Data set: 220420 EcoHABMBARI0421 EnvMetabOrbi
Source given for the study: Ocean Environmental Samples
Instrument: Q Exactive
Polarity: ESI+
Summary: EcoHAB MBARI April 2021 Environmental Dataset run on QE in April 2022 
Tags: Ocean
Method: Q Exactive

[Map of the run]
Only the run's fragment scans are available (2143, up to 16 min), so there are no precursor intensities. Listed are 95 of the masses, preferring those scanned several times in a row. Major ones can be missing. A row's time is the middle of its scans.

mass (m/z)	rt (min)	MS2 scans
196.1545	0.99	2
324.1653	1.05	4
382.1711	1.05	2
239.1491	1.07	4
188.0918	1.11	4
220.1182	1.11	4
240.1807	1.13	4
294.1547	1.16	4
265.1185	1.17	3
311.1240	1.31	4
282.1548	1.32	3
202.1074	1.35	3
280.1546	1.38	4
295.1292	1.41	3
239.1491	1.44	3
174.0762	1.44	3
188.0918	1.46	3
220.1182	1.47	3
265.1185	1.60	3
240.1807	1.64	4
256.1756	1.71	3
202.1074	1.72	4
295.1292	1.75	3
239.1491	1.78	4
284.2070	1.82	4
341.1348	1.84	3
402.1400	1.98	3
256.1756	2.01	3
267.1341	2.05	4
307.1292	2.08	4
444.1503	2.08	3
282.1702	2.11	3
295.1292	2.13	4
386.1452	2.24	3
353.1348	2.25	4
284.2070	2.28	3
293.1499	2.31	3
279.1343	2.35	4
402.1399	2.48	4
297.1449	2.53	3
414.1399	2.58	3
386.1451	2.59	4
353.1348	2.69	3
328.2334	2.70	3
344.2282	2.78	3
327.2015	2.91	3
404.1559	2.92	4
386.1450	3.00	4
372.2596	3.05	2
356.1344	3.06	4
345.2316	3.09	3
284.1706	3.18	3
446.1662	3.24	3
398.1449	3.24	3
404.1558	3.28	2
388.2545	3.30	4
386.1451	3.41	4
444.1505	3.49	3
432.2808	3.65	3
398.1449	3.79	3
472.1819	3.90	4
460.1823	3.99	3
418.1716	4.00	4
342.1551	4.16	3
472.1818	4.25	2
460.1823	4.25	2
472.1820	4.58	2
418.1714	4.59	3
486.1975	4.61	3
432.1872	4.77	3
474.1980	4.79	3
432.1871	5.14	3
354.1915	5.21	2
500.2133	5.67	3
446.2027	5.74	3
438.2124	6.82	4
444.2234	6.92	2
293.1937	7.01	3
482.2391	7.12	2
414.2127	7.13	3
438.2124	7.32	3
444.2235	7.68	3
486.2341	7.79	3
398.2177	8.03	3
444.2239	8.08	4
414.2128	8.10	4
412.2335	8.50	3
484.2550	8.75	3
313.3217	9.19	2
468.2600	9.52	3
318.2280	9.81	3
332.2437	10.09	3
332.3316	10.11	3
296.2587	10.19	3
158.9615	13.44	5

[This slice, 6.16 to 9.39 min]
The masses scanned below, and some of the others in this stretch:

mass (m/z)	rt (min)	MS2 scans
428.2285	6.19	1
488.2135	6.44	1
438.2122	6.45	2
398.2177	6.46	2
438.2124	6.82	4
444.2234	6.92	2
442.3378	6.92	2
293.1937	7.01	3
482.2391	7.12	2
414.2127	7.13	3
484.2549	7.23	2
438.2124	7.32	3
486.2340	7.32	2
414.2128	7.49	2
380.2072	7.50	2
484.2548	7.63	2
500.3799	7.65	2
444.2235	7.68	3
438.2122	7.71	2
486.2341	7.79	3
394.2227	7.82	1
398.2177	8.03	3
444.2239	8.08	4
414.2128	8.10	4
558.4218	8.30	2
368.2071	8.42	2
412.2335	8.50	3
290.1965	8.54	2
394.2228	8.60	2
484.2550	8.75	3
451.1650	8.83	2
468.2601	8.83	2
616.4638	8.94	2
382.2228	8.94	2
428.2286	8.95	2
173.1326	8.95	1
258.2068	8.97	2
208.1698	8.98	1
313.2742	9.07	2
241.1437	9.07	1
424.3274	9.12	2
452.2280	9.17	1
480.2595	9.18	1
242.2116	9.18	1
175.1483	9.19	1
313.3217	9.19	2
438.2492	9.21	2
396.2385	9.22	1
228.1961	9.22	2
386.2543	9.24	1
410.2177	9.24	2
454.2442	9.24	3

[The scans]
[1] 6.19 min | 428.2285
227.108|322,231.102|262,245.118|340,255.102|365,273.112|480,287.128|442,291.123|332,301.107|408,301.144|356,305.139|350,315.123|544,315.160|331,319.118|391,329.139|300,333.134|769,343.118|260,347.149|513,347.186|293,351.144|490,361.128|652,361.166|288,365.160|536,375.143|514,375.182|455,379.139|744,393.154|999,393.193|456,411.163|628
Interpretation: Ion C21H34NO8+, likely [M+NH4]+ of C21H30O8; structure open. Some main peaks are unassigned, so the spectrum may be mixed.

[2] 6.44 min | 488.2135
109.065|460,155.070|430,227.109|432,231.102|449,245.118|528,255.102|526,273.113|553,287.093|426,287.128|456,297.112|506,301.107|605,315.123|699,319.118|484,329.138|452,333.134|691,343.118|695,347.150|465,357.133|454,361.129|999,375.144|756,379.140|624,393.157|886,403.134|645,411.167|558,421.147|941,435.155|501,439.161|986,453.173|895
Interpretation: Ion C22H34NO11+, likely [M+NH4]+ of C22H30O11; structure open.

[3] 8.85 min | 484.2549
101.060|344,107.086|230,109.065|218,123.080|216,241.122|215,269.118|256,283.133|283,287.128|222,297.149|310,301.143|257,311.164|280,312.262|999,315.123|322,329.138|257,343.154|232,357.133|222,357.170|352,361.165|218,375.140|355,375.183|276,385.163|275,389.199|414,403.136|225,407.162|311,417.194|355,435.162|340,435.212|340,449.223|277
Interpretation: Best ion formula, uncertain: C24H38NO9+. Another ion of the same compound would help confirm this. Some main peaks are unassigned, so the spectrum may be mixed.

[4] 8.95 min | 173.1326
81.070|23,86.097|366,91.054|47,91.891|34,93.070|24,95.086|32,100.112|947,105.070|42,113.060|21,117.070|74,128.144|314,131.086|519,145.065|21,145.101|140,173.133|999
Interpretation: Precursor loses C2H4 to 145.101, C3H6 to 131.086. By mass alone: 145.101 C11H13+, 131.086 C10H11+, 117.070 C9H9+. Formula: undetermined. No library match.

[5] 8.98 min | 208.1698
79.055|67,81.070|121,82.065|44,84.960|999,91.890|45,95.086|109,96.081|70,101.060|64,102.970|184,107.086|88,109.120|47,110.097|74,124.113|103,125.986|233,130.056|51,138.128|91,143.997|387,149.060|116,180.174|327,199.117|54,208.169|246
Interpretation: Best ion formula, uncertain: C13H22NO+. Some main peaks are unassigned, so the spectrum may be mixed.

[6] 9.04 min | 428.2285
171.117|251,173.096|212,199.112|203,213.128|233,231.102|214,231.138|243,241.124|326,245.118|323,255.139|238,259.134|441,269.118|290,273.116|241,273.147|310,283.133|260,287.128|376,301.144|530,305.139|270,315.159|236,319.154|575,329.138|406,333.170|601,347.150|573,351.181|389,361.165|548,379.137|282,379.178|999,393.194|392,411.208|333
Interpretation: Ion C21H34NO8+, likely [M+NH4]+ of C21H30O8; structure open. Confidence 0.98.
Peak formulas, by exact mass: 171.117 = C13H15+; 173.096 = C12H13O+; 199.112 = C14H15O+; 213.128 = C15H17O+; 231.102 = C14H15O3+; 231.138 = C15H19O2+; 283.133 = C18H19O3+; 301.144 = C18H21O4+; 315.159 = C19H23O4+; 319.154 = C18H23O5+; 329.138 = C19H21O5+; 333.170 = C19H25O5+; 347.150 = C19H23O6+; 351.181 = C19H27O6+ loss of C2H7NO2; 361.165 = C20H25O6+

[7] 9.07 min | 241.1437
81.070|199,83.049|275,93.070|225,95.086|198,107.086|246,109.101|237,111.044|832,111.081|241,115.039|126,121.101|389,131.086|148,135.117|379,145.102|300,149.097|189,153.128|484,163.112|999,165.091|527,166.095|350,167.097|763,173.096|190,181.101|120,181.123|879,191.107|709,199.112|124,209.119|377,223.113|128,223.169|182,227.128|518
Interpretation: Ion formula C13H21O4+; adduct and structure open. Confidence 0.99.
Structure candidates for C13H20O4 [M+H]+, most likely first: methyl 7-(3-hydroxy-5-oxocyclopenten-1-yl)heptanoate, COC(=O)CCCCCCC1=CC(O)CC1=O: 9%; methyl 7-(2,5-dioxocyclopentyl)heptanoate, COC(=O)CCCCCCC1C(=O)CCC1=O: 9%; methyl 7-(2-methyl-5-oxo-2H-furan-4-yl)heptanoate, COC(=O)CCCCCCC1=CC(C)OC1=O: 4%; methyl 7-(4-hydroxy-5-oxocyclopenten-1-yl)heptanoate, COC(=O)CCCCCCC1=CCC(O)C1=O: 4%; not listed: 74%
Peak formulas, by exact mass: 81.070 = C6H9+; 83.049 = C5H7O+; 93.070 = C7H9+; 95.086 = C7H11+; 107.086 = C8H11+; 109.101 = C8H13+; 111.044 = C6H7O2+; 111.081 = C7H11O+; 115.039 = C5H7O3+; 121.101 = C9H13+; 131.086 = C10H11+; 135.117 = C10H15+; 145.102 = C11H13+; 149.097 = C10H13O+ loss of C3H8O3; 153.128 = C10H17O+ loss of C3H4O3; 163.112 = C11H15O+ loss of C2H6O3; 165.091 = C10H13O2+ loss of C3H8O2; 173.096 = C12H13O+; 181.123 = C11H17O2+ loss of C2H4O2; 191.107 = C12H15O2+; 227.128 = C12H19O4+ loss of CH2

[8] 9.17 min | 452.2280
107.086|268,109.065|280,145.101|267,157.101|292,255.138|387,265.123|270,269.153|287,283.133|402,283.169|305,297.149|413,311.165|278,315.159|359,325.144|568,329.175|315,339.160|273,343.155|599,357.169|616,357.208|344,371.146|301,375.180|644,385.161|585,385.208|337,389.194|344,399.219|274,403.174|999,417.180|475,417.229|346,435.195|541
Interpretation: Ion C23H34NO8+, likely [M+NH4]+ of C23H30O8; structure open. Confidence 0.97. Likely class: Prenol lipids.
Peak formulas, by exact mass: 107.086 = C8H11+; 109.065 = C7H9O+; 145.101 = C11H13+; 157.101 = C12H13+; 255.138 = C17H19O2+; 283.169 = C19H23O2+; 311.165 = C20H23O3+; 315.159 = C19H23O4+; 325.144 = C20H21O4+; 329.175 = C20H25O4+; 339.160 = C21H23O4+; 343.155 = C20H23O5+; 357.169 = C21H25O5+; 357.208 = C22H29O4+ loss of CH5NO4; 375.180 = C21H27O6+ loss of C2H7NO2

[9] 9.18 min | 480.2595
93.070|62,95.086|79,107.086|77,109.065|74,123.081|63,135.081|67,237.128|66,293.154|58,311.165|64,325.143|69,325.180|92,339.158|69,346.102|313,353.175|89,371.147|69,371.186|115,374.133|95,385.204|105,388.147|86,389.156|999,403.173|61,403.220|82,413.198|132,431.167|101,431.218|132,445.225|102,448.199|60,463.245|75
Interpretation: Best ion formula, uncertain: C25H38NO8+. Some main peaks are unassigned, so the spectrum may be mixed.

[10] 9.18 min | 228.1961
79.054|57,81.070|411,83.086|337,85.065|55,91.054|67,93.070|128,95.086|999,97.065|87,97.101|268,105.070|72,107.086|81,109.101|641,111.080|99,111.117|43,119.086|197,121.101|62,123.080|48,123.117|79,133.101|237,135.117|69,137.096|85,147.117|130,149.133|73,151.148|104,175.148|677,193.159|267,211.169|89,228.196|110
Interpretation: Ion formula C13H26NO2+; adduct and structure open. Confidence 1.00. Likely class: Fatty Acyls.
Peak formulas, by exact mass: 79.054 = C6H7+; 81.070 = C6H9+; 83.086 = C6H11+; 85.065 = C5H9O+; 91.054 = C7H7+; 93.070 = C7H9+; 95.086 = C7H11+; 97.065 = C6H9O+; 97.101 = C7H13+; 105.070 = C8H9+; 107.086 = C8H11+; 109.101 = C8H13+; 111.080 = C7H11O+; 111.117 = C8H15+; 119.086 = C9H11+; 121.101 = C9H13+; 123.080 = C8H11O+; 123.117 = C9H15+; 133.101 = C10H13+; 135.117 = C10H15+; 147.117 = C11H15+; 149.133 = C11H17+; 151.148 = C11H19+ loss of C2H7NO2; 175.148 = C13H19+ loss of 2 H2O + NH3; 193.159 = C13H21O+ loss of H2O + NH3; 211.169 = C13H23O2+ loss of NH3; 228.196 = C13H26NO2+ precursor

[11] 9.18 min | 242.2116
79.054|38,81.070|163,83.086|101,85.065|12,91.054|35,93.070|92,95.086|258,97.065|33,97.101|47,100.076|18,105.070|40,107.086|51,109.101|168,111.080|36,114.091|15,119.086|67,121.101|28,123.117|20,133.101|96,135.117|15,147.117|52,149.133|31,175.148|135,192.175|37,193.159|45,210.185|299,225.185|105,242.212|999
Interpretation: Ion formula C14H28NO2+; adduct and structure open. Confidence 1.00.
Peak formulas, by exact mass: 79.054 = C6H7+; 81.070 = C6H9+; 83.086 = C6H11+; 85.065 = C5H9O+; 91.054 = C7H7+; 93.070 = C7H9+; 95.086 = C7H11+; 97.065 = C6H9O+; 97.101 = C7H13+; 100.076 = C5H10NO+; 105.070 = C8H9+; 107.086 = C8H11+; 109.101 = C8H13+; 111.080 = C7H11O+; 114.091 = C6H12NO+; 119.086 = C9H11+; 121.101 = C9H13+; 123.117 = C9H15+; 133.101 = C10H13+; 147.117 = C11H15+; 149.133 = C11H17+; 175.148 = C13H19+; 192.175 = C13H22N+; 193.159 = C13H21O+; 210.185 = C13H24NO+ loss of CH4O; 225.185 = C14H25O2+ loss of NH3; 242.212 = C14H28NO2+ precursor

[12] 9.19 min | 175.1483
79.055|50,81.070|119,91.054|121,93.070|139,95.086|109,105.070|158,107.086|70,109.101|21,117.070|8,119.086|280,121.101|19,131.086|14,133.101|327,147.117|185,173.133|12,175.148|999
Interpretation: Ion formula C13H19+; adduct and structure open. May be an in-source fragment. Confidence 1.00.
Peak formulas, by exact mass: 79.055 = C6H7+ loss of C7H12; 81.070 = C6H9+ loss of C7H10; 91.054 = C7H7+ loss of C6H12; 93.070 = C7H9+ loss of C6H10; 95.086 = C7H11+ loss of C6H8; 105.070 = C8H9+ loss of C5H10; 107.086 = C8H11+ loss of C5H8; 109.101 = C8H13+ loss of C5H6; 119.086 = C9H11+ loss of C4H8; 121.101 = C9H13+ loss of C4H6; 131.086 = C10H11+ loss of C3H8; 133.101 = C10H13+ loss of C3H6; 147.117 = C11H15+ loss of C2H4; 175.148 = C13H19+ precursor

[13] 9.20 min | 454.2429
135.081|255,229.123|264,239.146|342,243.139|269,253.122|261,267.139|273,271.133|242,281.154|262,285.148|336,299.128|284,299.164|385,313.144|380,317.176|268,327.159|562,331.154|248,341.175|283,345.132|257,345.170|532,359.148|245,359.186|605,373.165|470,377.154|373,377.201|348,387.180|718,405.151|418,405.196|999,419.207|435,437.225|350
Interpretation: Ion C23H36NO8+, likely [M+NH4]+ of C23H32O8; structure open. Confidence 0.97.
Peak formulas, by exact mass: 135.081 = C9H11O+; 229.123 = C15H17O2+; 243.139 = C16H19O2+; 317.176 = C19H25O4+; 327.159 = C20H23O4+; 341.175 = C21H25O4+; 345.170 = C20H25O5+; 359.186 = C21H27O5+; 373.165 = C21H25O6+; 387.180 = C22H27O6+; 419.207 = C23H31O7+ loss of H2O + NH3

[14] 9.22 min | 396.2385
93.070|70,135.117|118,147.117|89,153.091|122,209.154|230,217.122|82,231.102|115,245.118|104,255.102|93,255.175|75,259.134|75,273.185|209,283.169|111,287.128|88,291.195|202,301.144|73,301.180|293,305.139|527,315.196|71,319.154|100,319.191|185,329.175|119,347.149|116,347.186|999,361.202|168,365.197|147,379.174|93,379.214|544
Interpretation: Ion C21H34NO6+, likely [M+NH4]+ of C21H30O6; structure open. Confidence 1.00.
Peak formulas, by exact mass: 93.070 = C7H9+; 135.117 = C10H15+; 147.117 = C11H15+; 153.091 = C9H13O2+; 209.154 = C13H21O2+; 217.122 = C14H17O2+; 255.175 = C18H23O+; 273.185 = C18H25O2+; 283.169 = C19H23O2+; 291.195 = C18H27O3+; 301.144 = C18H21O4+; 301.180 = C19H25O3+; 315.196 = C20H27O3+; 319.154 = C18H23O5+; 319.191 = C19H27O4+ loss of C2H7NO2; 329.175 = C20H25O4+; 347.186 = C20H27O5+; 361.202 = C21H29O5+ loss of H2O + NH3; 365.197 = C20H29O6+ loss of CH5N

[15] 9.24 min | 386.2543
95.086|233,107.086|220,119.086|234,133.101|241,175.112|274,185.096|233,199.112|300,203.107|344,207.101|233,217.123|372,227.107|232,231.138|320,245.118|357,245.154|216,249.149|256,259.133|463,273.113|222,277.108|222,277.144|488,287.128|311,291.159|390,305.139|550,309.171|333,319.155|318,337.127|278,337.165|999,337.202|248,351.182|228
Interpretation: Ion C20H36NO6+, likely [M+NH4]+ of C20H32O6; structure open. Some main peaks are unassigned, so the spectrum may be mixed.

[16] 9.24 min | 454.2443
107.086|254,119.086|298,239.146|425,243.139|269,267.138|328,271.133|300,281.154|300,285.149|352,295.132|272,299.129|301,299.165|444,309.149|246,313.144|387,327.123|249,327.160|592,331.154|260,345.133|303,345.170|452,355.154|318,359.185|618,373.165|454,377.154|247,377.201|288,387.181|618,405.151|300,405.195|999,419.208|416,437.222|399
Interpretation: Ion C23H36NO8+, likely [M+NH4]+ of C23H32O8; structure open. Confidence 0.97.
Peak formulas, by exact mass: 107.086 = C8H11+; 119.086 = C9H11+; 243.139 = C16H19O2+; 309.149 = C20H21O3+; 327.160 = C20H23O4+; 345.170 = C20H25O5+; 355.154 = C21H23O5+; 359.185 = C21H27O5+; 373.165 = C21H25O6+; 387.181 = C22H27O6+; 419.208 = C23H31O7+ loss of H2O + NH3

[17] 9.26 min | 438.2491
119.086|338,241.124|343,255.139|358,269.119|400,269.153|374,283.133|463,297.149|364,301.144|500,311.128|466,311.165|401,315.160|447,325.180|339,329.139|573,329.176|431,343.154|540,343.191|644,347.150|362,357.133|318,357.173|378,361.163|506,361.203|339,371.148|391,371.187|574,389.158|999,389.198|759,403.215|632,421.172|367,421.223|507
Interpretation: Ion C23H36NO7+, likely [M+NH4]+ of C23H32O7; structure open.

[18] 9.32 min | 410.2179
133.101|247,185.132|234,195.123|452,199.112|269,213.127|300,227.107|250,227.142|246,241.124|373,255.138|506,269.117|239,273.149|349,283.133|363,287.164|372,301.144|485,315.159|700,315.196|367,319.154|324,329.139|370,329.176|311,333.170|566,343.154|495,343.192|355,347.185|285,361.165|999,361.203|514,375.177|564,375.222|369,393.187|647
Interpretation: Ion C21H32NO7+, likely [M+NH4]+ of C21H28O7; structure open. This scan alone may not settle the call. Confidence 0.90.
Peak formulas, by exact mass: 133.101 = C10H13+; 185.132 = C14H17+; 195.123 = C8H19O5+; 199.112 = C14H15O+; 213.127 = C15H17O+; 227.142 = C16H19O+; 273.149 = C17H21O3+; 283.133 = C18H19O3+; 287.164 = C18H23O3+; 301.144 = C18H21O4+; 315.159 = C19H23O4+; 315.196 = C20H27O3+ loss of CH5NO4; 319.154 = C18H23O5+ loss of C3H9NO2; 329.139 = C19H21O5+; 329.176 = C20H25O4+; 333.170 = C19H25O5+ loss of C2H7NO2; 343.154 = C20H23O5+; 347.185 = C20H27O5+ loss of CH5NO2; 361.165 = C20H25O6+

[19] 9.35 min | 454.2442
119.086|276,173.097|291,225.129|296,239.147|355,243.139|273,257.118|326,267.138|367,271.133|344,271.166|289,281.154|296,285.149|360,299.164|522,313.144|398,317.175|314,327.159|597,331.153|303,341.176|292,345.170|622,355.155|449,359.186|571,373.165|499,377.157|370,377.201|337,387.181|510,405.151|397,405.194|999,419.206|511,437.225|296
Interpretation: Ion C23H36NO8+, likely [M+NH4]+ of C23H32O8; structure open. Confidence 0.98.
Peak formulas, by exact mass: 119.086 = C9H11+; 173.097 = C12H13O+; 225.129 = C16H17O+; 243.139 = C16H19O2+; 317.175 = C19H25O4+; 327.159 = C20H23O4+; 341.176 = C21H25O4+; 345.170 = C20H25O5+; 355.155 = C21H23O5+; 359.186 = C21H27O5+; 373.165 = C21H25O6+; 387.181 = C22H27O6+; 419.206 = C23H31O7+ loss of H2O + NH3

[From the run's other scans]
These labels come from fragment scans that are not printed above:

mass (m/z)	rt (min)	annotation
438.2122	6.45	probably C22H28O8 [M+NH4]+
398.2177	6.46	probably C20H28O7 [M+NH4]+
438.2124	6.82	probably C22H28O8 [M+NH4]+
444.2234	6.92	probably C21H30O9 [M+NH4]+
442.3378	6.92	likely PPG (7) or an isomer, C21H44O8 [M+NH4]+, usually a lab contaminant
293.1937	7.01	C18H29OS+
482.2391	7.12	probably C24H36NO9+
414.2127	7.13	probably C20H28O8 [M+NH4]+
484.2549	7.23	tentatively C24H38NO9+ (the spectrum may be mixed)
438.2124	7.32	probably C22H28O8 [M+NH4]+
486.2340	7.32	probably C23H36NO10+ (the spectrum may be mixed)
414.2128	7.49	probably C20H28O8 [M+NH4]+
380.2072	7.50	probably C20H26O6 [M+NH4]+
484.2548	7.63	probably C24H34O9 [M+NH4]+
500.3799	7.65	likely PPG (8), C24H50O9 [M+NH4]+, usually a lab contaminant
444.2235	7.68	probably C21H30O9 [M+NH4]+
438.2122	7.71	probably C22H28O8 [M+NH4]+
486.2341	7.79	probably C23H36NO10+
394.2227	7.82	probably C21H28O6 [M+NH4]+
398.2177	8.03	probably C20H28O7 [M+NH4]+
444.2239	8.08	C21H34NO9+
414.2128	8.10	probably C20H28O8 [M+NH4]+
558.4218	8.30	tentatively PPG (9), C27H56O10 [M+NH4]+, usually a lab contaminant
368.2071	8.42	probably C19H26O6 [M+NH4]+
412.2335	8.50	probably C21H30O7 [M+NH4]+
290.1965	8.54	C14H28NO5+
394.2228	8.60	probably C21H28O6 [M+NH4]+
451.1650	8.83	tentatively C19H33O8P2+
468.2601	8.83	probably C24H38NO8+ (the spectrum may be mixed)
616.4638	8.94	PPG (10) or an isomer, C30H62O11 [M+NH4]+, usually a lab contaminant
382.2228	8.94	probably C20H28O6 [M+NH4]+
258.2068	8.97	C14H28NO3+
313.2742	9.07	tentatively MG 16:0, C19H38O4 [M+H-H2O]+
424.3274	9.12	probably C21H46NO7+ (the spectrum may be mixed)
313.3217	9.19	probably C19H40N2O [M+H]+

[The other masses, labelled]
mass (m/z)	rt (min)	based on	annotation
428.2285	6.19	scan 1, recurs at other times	probably C21H30O8 [M+NH4]+ (the spectrum may be mixed) (perhaps background, or a peak's tail)
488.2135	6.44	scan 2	probably C22H30O11 [M+NH4]+
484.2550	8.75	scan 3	tentatively C24H38NO9+ (the spectrum may be mixed)
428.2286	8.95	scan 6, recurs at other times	probably C21H30O8 [M+NH4]+ (perhaps background, or a peak's tail)
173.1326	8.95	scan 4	unlabelled
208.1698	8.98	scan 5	tentatively C13H22NO+ (the spectrum may be mixed)
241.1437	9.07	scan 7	C13H21O4+
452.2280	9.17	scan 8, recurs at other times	probably C23H30O8 [M+NH4]+ (perhaps background, or a peak's tail)
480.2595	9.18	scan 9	tentatively C25H38NO8+ (the spectrum may be mixed)
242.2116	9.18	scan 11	C14H28NO2+
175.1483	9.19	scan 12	C13H19+
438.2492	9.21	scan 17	probably C23H32O7 [M+NH4]+
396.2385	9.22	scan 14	probably C21H30O6 [M+NH4]+
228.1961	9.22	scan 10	C13H26NO2+
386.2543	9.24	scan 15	probably C20H32O6 [M+NH4]+ (the spectrum may be mixed)
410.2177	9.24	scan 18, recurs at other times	probably C21H28O7 [M+NH4]+ (perhaps background, or a peak's tail)
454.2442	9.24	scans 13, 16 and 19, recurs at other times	probably C23H32O8 [M+NH4]+ (perhaps background, or a peak's tail)